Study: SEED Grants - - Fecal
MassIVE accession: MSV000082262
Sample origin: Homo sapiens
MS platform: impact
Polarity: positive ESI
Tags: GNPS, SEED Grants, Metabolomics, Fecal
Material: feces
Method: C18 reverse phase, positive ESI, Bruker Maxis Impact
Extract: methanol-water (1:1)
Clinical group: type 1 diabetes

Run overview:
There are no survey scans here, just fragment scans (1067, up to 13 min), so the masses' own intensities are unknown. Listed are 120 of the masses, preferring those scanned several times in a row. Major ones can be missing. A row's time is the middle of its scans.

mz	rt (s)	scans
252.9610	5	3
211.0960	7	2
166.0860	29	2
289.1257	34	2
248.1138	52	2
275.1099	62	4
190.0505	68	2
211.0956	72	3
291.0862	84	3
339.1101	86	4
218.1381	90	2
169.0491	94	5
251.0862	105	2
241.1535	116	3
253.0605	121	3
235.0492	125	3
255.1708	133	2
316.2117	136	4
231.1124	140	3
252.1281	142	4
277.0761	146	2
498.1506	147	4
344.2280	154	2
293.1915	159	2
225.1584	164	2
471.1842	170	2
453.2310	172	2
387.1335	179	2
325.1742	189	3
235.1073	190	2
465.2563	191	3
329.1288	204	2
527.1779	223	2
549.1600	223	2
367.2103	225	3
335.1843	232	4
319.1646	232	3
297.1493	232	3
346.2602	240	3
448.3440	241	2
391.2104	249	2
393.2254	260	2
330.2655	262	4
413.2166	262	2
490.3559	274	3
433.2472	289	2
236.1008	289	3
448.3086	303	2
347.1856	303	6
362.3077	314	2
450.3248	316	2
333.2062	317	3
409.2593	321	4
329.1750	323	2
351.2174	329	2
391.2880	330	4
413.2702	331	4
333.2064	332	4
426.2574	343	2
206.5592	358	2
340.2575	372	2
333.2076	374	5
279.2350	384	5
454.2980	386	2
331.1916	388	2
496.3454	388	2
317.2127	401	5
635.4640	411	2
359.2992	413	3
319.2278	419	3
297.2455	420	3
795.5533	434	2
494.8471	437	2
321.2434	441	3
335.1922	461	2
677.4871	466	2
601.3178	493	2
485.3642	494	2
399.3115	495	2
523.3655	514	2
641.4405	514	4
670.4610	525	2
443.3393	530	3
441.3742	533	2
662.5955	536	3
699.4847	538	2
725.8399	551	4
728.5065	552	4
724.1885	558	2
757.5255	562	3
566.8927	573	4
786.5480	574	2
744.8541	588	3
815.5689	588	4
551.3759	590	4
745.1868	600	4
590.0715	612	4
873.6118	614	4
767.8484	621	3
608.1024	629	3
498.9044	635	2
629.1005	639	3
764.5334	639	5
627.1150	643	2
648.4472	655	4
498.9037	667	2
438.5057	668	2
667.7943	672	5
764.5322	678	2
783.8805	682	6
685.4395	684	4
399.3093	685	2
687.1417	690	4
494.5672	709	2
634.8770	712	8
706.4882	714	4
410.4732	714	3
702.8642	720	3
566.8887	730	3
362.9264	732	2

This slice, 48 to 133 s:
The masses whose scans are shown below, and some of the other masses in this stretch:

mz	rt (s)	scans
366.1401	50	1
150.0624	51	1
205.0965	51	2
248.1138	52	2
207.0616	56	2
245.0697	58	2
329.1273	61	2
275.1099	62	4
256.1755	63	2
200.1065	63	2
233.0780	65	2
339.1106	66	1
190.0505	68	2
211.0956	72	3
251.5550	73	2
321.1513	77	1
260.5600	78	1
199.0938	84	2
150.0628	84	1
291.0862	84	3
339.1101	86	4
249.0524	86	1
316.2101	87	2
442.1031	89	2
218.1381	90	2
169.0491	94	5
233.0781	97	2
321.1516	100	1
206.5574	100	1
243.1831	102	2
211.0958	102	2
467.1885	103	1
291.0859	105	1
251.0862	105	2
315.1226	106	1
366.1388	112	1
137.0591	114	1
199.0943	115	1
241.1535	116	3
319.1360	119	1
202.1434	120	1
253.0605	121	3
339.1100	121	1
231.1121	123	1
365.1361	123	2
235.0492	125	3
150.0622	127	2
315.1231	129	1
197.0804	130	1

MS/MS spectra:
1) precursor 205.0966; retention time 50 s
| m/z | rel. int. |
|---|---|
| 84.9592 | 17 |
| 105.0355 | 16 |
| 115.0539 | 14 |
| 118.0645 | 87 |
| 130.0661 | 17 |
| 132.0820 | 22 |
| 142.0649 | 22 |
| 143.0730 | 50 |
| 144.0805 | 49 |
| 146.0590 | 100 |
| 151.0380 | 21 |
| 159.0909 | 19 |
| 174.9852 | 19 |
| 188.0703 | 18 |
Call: Level 3: C11H12N2O2 | [M+H]+ | Tryptophan or isomer | NC(Cc1c[nH]c2ccccc12)C(=O)O. (Organoheterocyclic compounds / Indoles and derivatives).
Peak formulas, by exact mass: 115.0539 = C9H7+ | 118.0645 = C8H8N+ | 130.0661 = C9H8N+ | 132.0820 = C9H10N+ | 142.0649 = C10H8N+ | 144.0805 = C10H10N+ | 146.0590 = C9H8NO+ | 159.0909 = C10H11N2+ | 188.0703 = C11H10NO2+

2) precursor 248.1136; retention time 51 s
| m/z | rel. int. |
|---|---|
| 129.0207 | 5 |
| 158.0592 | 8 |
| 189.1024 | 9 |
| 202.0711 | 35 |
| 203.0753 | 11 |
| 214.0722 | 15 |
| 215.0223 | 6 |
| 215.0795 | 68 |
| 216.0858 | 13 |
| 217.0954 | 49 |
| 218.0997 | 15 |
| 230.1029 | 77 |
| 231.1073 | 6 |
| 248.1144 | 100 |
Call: C11H14N5O2+; most likely C11H13N5O2 as [M+H]+. No structure assigned. (p = 0.73).
Peak formulas, by exact mass: 202.0711 = C9H8N5O+ | 214.0722 = C10H8N5O+ | 230.1029 = C11H12N5O+ | 248.1144 = precursor
Possible structures for C11H13N5O2 [M+H]+ (probability): CC(CO)c1cn2c3nc[nH]c3c(=O)n(C)c2n1 (in silico): 17% | not listed: 83%

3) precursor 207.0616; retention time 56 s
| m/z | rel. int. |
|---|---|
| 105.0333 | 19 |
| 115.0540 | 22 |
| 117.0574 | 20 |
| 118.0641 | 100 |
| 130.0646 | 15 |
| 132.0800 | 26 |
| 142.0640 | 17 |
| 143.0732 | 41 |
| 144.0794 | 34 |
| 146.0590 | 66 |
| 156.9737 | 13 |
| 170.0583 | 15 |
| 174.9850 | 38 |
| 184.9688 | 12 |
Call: Reads as calcium adduct ion (CaC6H17NO2S+). (p = 0.65)

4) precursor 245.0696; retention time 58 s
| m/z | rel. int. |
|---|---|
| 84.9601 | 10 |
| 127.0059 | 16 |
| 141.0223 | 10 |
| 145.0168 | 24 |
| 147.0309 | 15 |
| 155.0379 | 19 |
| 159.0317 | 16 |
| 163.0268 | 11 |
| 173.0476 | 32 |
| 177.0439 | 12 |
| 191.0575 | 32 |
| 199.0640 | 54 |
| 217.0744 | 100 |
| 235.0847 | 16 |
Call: Reads as metal adduct ion. A better scan would help confirm this. (p = 0.76)

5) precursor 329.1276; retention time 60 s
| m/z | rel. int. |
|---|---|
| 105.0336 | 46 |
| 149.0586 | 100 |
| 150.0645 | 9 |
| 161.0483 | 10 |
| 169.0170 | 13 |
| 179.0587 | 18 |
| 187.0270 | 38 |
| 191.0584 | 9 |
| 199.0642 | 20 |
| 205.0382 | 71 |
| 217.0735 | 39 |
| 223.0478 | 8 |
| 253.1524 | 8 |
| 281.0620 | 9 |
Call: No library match. Formula candidates: C16H17N4O4+, score 0.30.

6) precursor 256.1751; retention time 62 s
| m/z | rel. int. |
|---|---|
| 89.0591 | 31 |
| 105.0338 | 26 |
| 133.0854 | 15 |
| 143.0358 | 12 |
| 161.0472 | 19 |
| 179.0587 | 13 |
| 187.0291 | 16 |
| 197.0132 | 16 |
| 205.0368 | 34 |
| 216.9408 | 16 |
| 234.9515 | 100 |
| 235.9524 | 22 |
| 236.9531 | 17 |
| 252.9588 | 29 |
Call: Tentative composition C10H26NO6+. Some main peaks are unassigned, so the spectrum may be mixed.

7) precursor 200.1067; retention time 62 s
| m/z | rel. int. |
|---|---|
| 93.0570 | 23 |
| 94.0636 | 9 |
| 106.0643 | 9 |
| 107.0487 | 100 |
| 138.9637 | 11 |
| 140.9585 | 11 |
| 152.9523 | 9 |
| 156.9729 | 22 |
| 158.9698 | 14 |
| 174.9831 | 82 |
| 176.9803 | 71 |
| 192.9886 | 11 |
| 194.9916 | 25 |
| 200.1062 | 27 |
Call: C13H14NO+; most likely C13H13NO as [M+H]+. No structure assigned. Some main peaks are unassigned, so the spectrum may be mixed.

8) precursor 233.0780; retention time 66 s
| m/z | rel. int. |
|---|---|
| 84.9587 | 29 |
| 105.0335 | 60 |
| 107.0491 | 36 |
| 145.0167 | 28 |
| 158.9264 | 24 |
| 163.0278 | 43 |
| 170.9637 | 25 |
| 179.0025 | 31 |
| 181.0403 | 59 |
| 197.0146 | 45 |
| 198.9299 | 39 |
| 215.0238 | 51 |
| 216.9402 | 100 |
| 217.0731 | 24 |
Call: Tentative composition C11H14NaO4+. Another ion of the same compound would help confirm this. Some main peaks are unassigned, so the spectrum may be mixed.

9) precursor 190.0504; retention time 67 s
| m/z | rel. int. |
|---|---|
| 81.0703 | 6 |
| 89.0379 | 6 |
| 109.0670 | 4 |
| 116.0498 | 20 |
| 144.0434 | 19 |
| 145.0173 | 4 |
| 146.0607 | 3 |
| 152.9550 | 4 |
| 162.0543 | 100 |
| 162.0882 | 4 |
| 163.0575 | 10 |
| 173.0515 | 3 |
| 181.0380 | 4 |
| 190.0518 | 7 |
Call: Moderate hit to Kynurenic acid, O=C(O)c1cc(=O)c2ccccc2[nH]1; C10H7NO3 as [M+H]+. The formula is firmer than the structure. Alternative with the same formula: 1-oxo-1,2-dihydroisoquinoline-3-carboxylic acid (O=C(O)c1cc2ccccc2c(=O)[nH]1). Compound class: Organoheterocyclic compounds > Quinolines and derivatives.
Peak formulas, by exact mass: 89.0379 = C7H5+ | 116.0498 = C8H6N+ | 144.0434 = C9H6NO+ | 162.0543 = C9H8NO2+ | 190.0518 = precursor

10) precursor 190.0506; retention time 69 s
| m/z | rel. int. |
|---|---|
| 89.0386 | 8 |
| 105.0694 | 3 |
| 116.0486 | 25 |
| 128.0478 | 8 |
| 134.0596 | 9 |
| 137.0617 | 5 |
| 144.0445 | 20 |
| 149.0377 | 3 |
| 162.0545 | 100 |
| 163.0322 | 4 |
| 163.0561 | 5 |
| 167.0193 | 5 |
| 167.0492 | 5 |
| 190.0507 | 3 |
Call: [M+H]+ of Kynurenic acid (C10H7NO3); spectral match. O=C(O)c1cc(=O)c2ccccc2[nH]1 Regioisomers cannot be ruled out by MS2. Belongs to Quinolines and derivatives.
Peak formulas, by exact mass: 89.0386 = C7H5+ | 116.0486 = C8H6N+ | 134.0596 = C8H8NO+ | 144.0445 = C9H6NO+ | 162.0545 = C9H8NO2+ | 190.0507 = precursor

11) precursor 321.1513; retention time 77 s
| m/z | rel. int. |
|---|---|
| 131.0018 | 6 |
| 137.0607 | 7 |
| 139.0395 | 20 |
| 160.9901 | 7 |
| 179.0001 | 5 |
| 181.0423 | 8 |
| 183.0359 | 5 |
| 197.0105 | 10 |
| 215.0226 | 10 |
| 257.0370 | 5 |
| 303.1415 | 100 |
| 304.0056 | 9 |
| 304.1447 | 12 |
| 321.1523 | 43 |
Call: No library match. Formula candidates: C16H22ClN4O+, score 0.10. Neutral losses: H2O to 303.1415.

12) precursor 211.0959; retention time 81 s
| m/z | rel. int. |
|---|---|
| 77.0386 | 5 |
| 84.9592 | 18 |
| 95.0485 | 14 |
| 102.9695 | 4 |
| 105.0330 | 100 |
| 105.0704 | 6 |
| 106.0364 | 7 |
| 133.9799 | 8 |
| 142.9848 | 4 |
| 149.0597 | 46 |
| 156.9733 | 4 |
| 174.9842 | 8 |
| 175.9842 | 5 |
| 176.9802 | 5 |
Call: [M+H]+ of C11H14O4; best candidate, uncertain: 2-(2-Hydroxyethoxy)ethyl benzoate, O=C(OCCOCCO)c1ccccc1. (p = 0.65). Likely class: Benzene and substituted derivatives. A better scan would help confirm this.
Peak formulas, by exact mass: 77.0386 = C6H5+ | 95.0485 = C6H7O+ | 105.0330 = C7H5O+ | 105.0704 = C8H9+ | 149.0597 = C9H9O2+
Possible structures for C11H14O4 [M+H]+ (probability): 2-(2-Hydroxyethoxy)ethyl benzoate, O=C(OCCOCCO)c1ccccc1: 65% | not listed: 35%

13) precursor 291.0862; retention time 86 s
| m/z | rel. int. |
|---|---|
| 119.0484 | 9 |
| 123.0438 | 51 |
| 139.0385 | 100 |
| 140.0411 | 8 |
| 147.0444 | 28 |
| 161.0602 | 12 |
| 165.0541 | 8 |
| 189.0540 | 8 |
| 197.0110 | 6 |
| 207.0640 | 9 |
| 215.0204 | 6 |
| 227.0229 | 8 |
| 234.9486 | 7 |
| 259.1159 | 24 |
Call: Formula C15H14O6, ion [M+H]+. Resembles epicatechin (Oc1cc(O)c2c(c1)OC(c1ccc(O)c(O)c1)C(O)C2) but not peak for peak; possibly an isomer. Could also be 3`,4,4`,5,7-Pentahydroxyflavan (Oc1cc(O)c2c(c1)OC(c1ccc(O)c(O)c1)CC2O). Class: Phenylpropanoids and polyketides / Flavonoids.
Peak formulas, by exact mass: 119.0484 = C8H7O+ | 123.0438 = C7H7O2+ | 139.0385 = C7H7O3+ | 147.0444 = C9H7O2+ | 161.0602 = C10H9O2+ | 165.0541 = C9H9O3+ | 189.0540 = C11H9O3+ | 207.0640 = C11H11O4+

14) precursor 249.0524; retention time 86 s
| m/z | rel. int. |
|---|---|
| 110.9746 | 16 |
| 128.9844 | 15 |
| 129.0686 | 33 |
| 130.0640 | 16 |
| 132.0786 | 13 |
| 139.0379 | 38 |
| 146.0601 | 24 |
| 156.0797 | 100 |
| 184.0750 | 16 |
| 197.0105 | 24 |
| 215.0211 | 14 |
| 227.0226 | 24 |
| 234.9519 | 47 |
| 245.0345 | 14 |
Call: Tentative composition C12H13N2S2+. Some main peaks are unassigned, so the spectrum may be mixed.

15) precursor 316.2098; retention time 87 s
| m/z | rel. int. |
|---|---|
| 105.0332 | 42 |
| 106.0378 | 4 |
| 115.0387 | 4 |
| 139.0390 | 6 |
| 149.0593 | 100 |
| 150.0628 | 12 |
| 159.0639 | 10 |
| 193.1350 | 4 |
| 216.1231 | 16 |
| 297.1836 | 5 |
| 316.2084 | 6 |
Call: Tentatively COC(=O)CCC(=O)OCCN1C(C)(C)CC(O)CC1(C)C or a related isomer (C16H29NO5, [M+H]+). (p = 0.52).
Peak formulas, by exact mass: 105.0332 = C7H5O+ | 139.0390 = C7H7O3+ | 149.0593 = C9H9O2+ | 159.0639 = C7H11O4+ | 216.1231 = C10H18NO4+
Possible structures for C16H29NO5 [M+H]+ (probability): COC(=O)CCC(=O)OCCN1C(C)(C)CC(O)CC1(C)C: 41% | C=C(CC(=O)OC)OOCCN1C(C)(C)CC(O)CC1(C)C: 7% | COC(=O)CCC(=O)OCCN1C(C)(C)CCC(O)C1(C)C: 5% | not listed: 47%

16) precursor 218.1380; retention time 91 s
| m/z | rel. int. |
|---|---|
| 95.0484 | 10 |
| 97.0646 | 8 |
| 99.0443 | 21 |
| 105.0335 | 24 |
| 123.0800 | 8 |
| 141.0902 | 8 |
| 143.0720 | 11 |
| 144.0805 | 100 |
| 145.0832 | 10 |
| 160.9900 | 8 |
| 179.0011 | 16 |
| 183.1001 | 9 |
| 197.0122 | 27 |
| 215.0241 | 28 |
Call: Composition C10H20NO4+; not identified further.

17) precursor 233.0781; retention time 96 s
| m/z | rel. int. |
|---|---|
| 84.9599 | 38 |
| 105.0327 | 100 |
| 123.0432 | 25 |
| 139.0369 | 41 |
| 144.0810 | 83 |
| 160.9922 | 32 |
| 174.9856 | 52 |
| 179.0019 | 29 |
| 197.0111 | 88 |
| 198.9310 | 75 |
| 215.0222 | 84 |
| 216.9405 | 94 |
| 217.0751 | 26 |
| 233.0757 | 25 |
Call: Tentative composition C11H14NaO4+. Another ion of the same compound would help confirm this. Some main peaks are unassigned, so the spectrum may be mixed.

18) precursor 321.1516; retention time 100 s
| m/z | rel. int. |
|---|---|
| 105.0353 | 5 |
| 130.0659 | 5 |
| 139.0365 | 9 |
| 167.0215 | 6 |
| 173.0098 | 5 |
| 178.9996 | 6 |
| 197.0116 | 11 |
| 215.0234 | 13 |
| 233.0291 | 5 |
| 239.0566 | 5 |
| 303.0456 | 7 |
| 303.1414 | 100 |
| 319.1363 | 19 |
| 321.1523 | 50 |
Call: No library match. Formula candidates: C13H25N2O5S+, score 0.10. Neutral losses: H2O to 303.1414.

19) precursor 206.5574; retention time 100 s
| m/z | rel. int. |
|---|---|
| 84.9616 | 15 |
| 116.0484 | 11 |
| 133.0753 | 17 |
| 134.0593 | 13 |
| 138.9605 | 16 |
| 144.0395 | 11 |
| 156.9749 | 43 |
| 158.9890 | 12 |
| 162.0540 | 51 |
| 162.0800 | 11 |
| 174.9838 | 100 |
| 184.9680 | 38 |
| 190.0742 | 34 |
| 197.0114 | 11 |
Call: Reads as inorganic or metal-containing ion. A better scan would help confirm this. (p = 0.75)

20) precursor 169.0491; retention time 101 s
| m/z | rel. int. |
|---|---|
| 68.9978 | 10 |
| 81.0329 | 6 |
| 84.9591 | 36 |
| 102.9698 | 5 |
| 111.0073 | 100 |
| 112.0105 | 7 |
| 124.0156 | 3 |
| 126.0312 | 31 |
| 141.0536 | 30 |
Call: [M+H]+ of C8H8O4; best candidate, uncertain: 2,6-Dimethoxyquinone, COC1=CC(=O)C=C(OC)C1=O. (p = 0.60). Likely class: Organooxygen compounds.
Peak formulas, by exact mass: 68.9978 = C3HO2+ | 81.0329 = C5H5O+ | 111.0073 = C5H3O3+ | 141.0536 = C7H9O3+
Possible structures for C8H8O4 [M+H]+ (probability): 2,6-Dimethoxyquinone, COC1=CC(=O)C=C(OC)C1=O: 60% | 2,5-Dimethoxy-1,4-benzoquinone, COC1=CC(=O)C(OC)=CC1=O: 14% | 4,5-dimethoxycyclohexa-3,5-diene-1,2-dione, COC1=CC(=O)C(=O)C=C1OC: 5% | 3,5-dimethoxycyclohexa-3,5-diene-1,2-dione, COC1=CC(=O)C(=O)C(OC)=C1: 4% | not listed: 17%

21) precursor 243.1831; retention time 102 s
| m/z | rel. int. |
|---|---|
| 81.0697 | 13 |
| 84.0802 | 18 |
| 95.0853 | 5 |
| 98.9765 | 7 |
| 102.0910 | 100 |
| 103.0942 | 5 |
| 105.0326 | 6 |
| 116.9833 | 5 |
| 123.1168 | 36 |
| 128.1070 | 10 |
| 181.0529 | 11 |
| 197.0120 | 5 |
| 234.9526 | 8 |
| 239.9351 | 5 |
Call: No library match. Formula candidates: C11H23N4O2+, score 0.21. By mass alone: 84.0802 C5H10N+. Commonly read as 84.0802 (lysine or pipecolate immonium), though other structures fit.

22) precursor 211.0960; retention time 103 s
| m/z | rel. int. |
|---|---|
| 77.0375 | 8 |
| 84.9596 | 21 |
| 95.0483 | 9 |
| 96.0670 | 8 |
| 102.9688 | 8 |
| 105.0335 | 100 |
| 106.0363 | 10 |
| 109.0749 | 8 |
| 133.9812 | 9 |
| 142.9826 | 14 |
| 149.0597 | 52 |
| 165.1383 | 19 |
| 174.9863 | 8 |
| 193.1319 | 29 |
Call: [M+H]+ of C11H14O4; best candidate, uncertain: 2-(2-Hydroxyethoxy)ethyl benzoate, O=C(OCCOCCO)c1ccccc1. (p = 0.67). Likely class: Benzene and substituted derivatives. A better scan would help confirm this.
Peak formulas, by exact mass: 77.0375 = C6H5+ | 95.0483 = C6H7O+ | 105.0335 = C7H5O+ | 149.0597 = C9H9O2+
Possible structures for C11H14O4 [M+H]+ (probability): 2-(2-Hydroxyethoxy)ethyl benzoate, O=C(OCCOCCO)c1ccccc1: 67% | not listed: 33%

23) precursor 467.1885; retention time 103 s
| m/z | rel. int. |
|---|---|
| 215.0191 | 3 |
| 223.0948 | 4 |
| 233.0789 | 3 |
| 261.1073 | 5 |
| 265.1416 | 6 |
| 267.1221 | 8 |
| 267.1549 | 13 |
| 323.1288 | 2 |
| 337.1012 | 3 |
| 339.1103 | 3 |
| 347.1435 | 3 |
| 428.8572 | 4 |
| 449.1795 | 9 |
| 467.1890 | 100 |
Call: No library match. Formula candidates: C22H31N2O7S+, score 0.23. Neutral losses: H2O to 449.1795.

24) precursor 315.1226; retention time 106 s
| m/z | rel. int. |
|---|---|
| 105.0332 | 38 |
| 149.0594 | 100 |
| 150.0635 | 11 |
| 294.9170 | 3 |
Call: Likely Diethylene glycol dibenzoate, O=C(OCCOCCOC(=O)c1ccccc1)c1ccccc1 (C18H18O5, [M+H]+). A better scan would help confirm this. (p = 0.86).
Peak formulas, by exact mass: 105.0332 = C7H5O+ benzoyl | 149.0594 = C9H9O2+
Possible structures for C18H18O5 [M+H]+ (probability): Diethylene glycol dibenzoate, O=C(OCCOCCOC(=O)c1ccccc1)c1ccccc1: 86% | not listed: 14%

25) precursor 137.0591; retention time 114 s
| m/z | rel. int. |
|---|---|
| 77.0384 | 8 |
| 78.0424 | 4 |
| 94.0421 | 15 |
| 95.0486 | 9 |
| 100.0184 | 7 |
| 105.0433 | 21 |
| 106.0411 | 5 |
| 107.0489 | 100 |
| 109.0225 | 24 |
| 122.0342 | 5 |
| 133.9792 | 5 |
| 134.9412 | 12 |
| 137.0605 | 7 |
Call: C8H9O2+; most likely C8H8O2 as [M+H]+. No structure assigned. A better scan would help confirm this. (p = 0.81).
Peak formulas, by exact mass: 77.0384 = C6H5+ | 95.0486 = C6H7O+ | 107.0489 = C7H7O+ | 137.0605 = precursor

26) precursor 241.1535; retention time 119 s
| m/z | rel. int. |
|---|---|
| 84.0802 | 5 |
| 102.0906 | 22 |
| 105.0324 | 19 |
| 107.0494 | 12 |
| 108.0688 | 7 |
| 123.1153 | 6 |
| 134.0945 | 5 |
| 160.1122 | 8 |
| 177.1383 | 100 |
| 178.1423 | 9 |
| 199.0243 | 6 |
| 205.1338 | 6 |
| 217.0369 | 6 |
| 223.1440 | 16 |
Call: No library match. Formula candidates: C12H21N2O3+, score 0.65. Top candidate: [M+H]+ of C12H20N2O3. Assuming C12H21N2O3+: fragments: 223.1440 C12H19N2O2+, 205.1338 C12H17N2O+, 177.1383 C11H17N2+, 160.1122 C11H14N+, 107.0494 C7H7O+, 105.0324 C7H5O+, 102.0906 C5H12NO+, 84.0802 C5H10N+. Neutral losses: CH2O2 + H2O to 177.1383.

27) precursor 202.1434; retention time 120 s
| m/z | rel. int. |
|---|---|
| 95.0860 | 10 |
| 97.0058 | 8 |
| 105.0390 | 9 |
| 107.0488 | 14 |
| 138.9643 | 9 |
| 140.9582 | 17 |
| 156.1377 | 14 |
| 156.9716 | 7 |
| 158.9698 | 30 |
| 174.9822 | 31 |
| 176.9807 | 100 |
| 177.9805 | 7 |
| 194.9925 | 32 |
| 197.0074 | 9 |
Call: Tentative composition C10H20NO3+. A better scan would help confirm this. Some main peaks are unassigned, so the spectrum may be mixed.

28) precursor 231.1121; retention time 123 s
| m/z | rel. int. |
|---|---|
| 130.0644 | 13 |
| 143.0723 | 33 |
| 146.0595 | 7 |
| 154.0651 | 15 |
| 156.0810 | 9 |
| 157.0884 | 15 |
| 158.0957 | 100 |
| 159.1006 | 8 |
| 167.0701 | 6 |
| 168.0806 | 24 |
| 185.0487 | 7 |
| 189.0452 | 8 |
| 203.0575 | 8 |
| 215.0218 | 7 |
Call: Level 3: C13H14N2O2 | [M+H]+ | Tetrahydroharman-3-carboxylic acid or isomer | CC1NC(C(=O)O)Cc2c1[nH]c1ccccc21. Class: Harmala alkaloids.
Peak formulas, by exact mass: 130.0644 = C9H8N+ | 146.0595 = C9H8NO+ | 154.0651 = C11H8N+ | 156.0810 = C11H10N+ | 158.0957 = C11H12N+ | 168.0806 = C12H10N+

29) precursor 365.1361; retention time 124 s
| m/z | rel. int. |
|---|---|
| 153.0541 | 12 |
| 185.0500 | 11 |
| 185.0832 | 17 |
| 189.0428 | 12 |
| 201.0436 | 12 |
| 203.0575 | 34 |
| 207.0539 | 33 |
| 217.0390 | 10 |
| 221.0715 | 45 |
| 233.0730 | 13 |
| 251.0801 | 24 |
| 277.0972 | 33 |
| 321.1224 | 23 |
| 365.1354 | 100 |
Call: Tentative composition C20H22NaO5+. Another ion of the same compound would help confirm this. Some main peaks are unassigned, so the spectrum may be mixed.

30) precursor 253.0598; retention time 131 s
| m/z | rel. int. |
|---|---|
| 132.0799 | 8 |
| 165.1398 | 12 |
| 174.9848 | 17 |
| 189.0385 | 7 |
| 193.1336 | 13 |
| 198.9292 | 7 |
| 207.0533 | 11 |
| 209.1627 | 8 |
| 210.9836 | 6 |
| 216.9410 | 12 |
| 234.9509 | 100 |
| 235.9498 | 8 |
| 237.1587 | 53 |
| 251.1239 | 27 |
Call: Reads as iron adduct ion (FeC8H18N2O2Na+). (p = 0.56)

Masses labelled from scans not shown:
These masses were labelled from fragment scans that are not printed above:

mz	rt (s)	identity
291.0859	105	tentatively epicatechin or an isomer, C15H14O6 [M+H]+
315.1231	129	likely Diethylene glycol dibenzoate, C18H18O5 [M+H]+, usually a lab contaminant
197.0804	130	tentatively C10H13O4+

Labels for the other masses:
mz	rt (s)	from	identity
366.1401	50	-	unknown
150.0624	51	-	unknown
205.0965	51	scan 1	tentatively Tryptophan or an isomer, C11H12N2O2 [M+H]+
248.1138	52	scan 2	probably C11H13N5O2 [M+H]+
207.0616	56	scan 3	probably a calcium adduct ion
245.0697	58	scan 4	probably a metal adduct ion
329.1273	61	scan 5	unknown
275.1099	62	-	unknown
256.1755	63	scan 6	tentatively C10H26NO6+ (the spectrum may be mixed)
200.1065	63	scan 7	probably C13H13NO [M+H]+ (the spectrum may be mixed)
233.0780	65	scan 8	tentatively C11H14NaO4+ (the spectrum may be mixed)
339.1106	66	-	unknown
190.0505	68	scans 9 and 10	putatively Kynurenic acid, C10H7NO3 [M+H]+
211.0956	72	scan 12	tentatively 2-(2-Hydroxyethoxy)ethyl benzoate, C11H14O4 [M+H]+, usually a lab contaminant
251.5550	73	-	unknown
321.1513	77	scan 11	unknown
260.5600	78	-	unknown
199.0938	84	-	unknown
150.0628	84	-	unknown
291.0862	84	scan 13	tentatively epicatechin or an isomer, C15H14O6 [M+H]+
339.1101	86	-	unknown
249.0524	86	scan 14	tentatively C12H13N2S2+ (the spectrum may be mixed)
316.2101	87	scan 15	tentatively COC(=O)CCC(=O)OCCN1C(C)(C)CC(O)CC1(C)C or an isomer, C16H29NO5 [M+H]+, usually a lab contaminant
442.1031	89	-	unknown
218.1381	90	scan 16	probably C10H20NO4+
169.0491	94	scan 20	tentatively 2,6-Dimethoxyquinone, C8H8O4 [M+H]+
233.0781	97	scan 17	tentatively C11H14NaO4+ (the spectrum may be mixed)
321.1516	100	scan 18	unknown
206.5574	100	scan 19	probably an inorganic or metal-containing ion
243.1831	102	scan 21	unknown
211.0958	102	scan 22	tentatively 2-(2-Hydroxyethoxy)ethyl benzoate, C11H14O4 [M+H]+, usually a lab contaminant
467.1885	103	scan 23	unknown
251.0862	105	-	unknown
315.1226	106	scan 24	likely Diethylene glycol dibenzoate, C18H18O5 [M+H]+, usually a lab contaminant
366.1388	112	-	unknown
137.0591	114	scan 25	probably C8H8O2 [M+H]+
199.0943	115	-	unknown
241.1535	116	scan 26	unknown
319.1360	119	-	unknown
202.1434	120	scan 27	tentatively C10H20NO3+ (the spectrum may be mixed)
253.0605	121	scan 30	probably an iron adduct ion
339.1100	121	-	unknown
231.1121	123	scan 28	tentatively Tetrahydroharman-3-carboxylic acid or an isomer, C13H14N2O2 [M+H]+
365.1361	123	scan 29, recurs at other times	tentatively C20H22NaO5+ (the spectrum may be mixed) (perhaps background, or a peak's tail)
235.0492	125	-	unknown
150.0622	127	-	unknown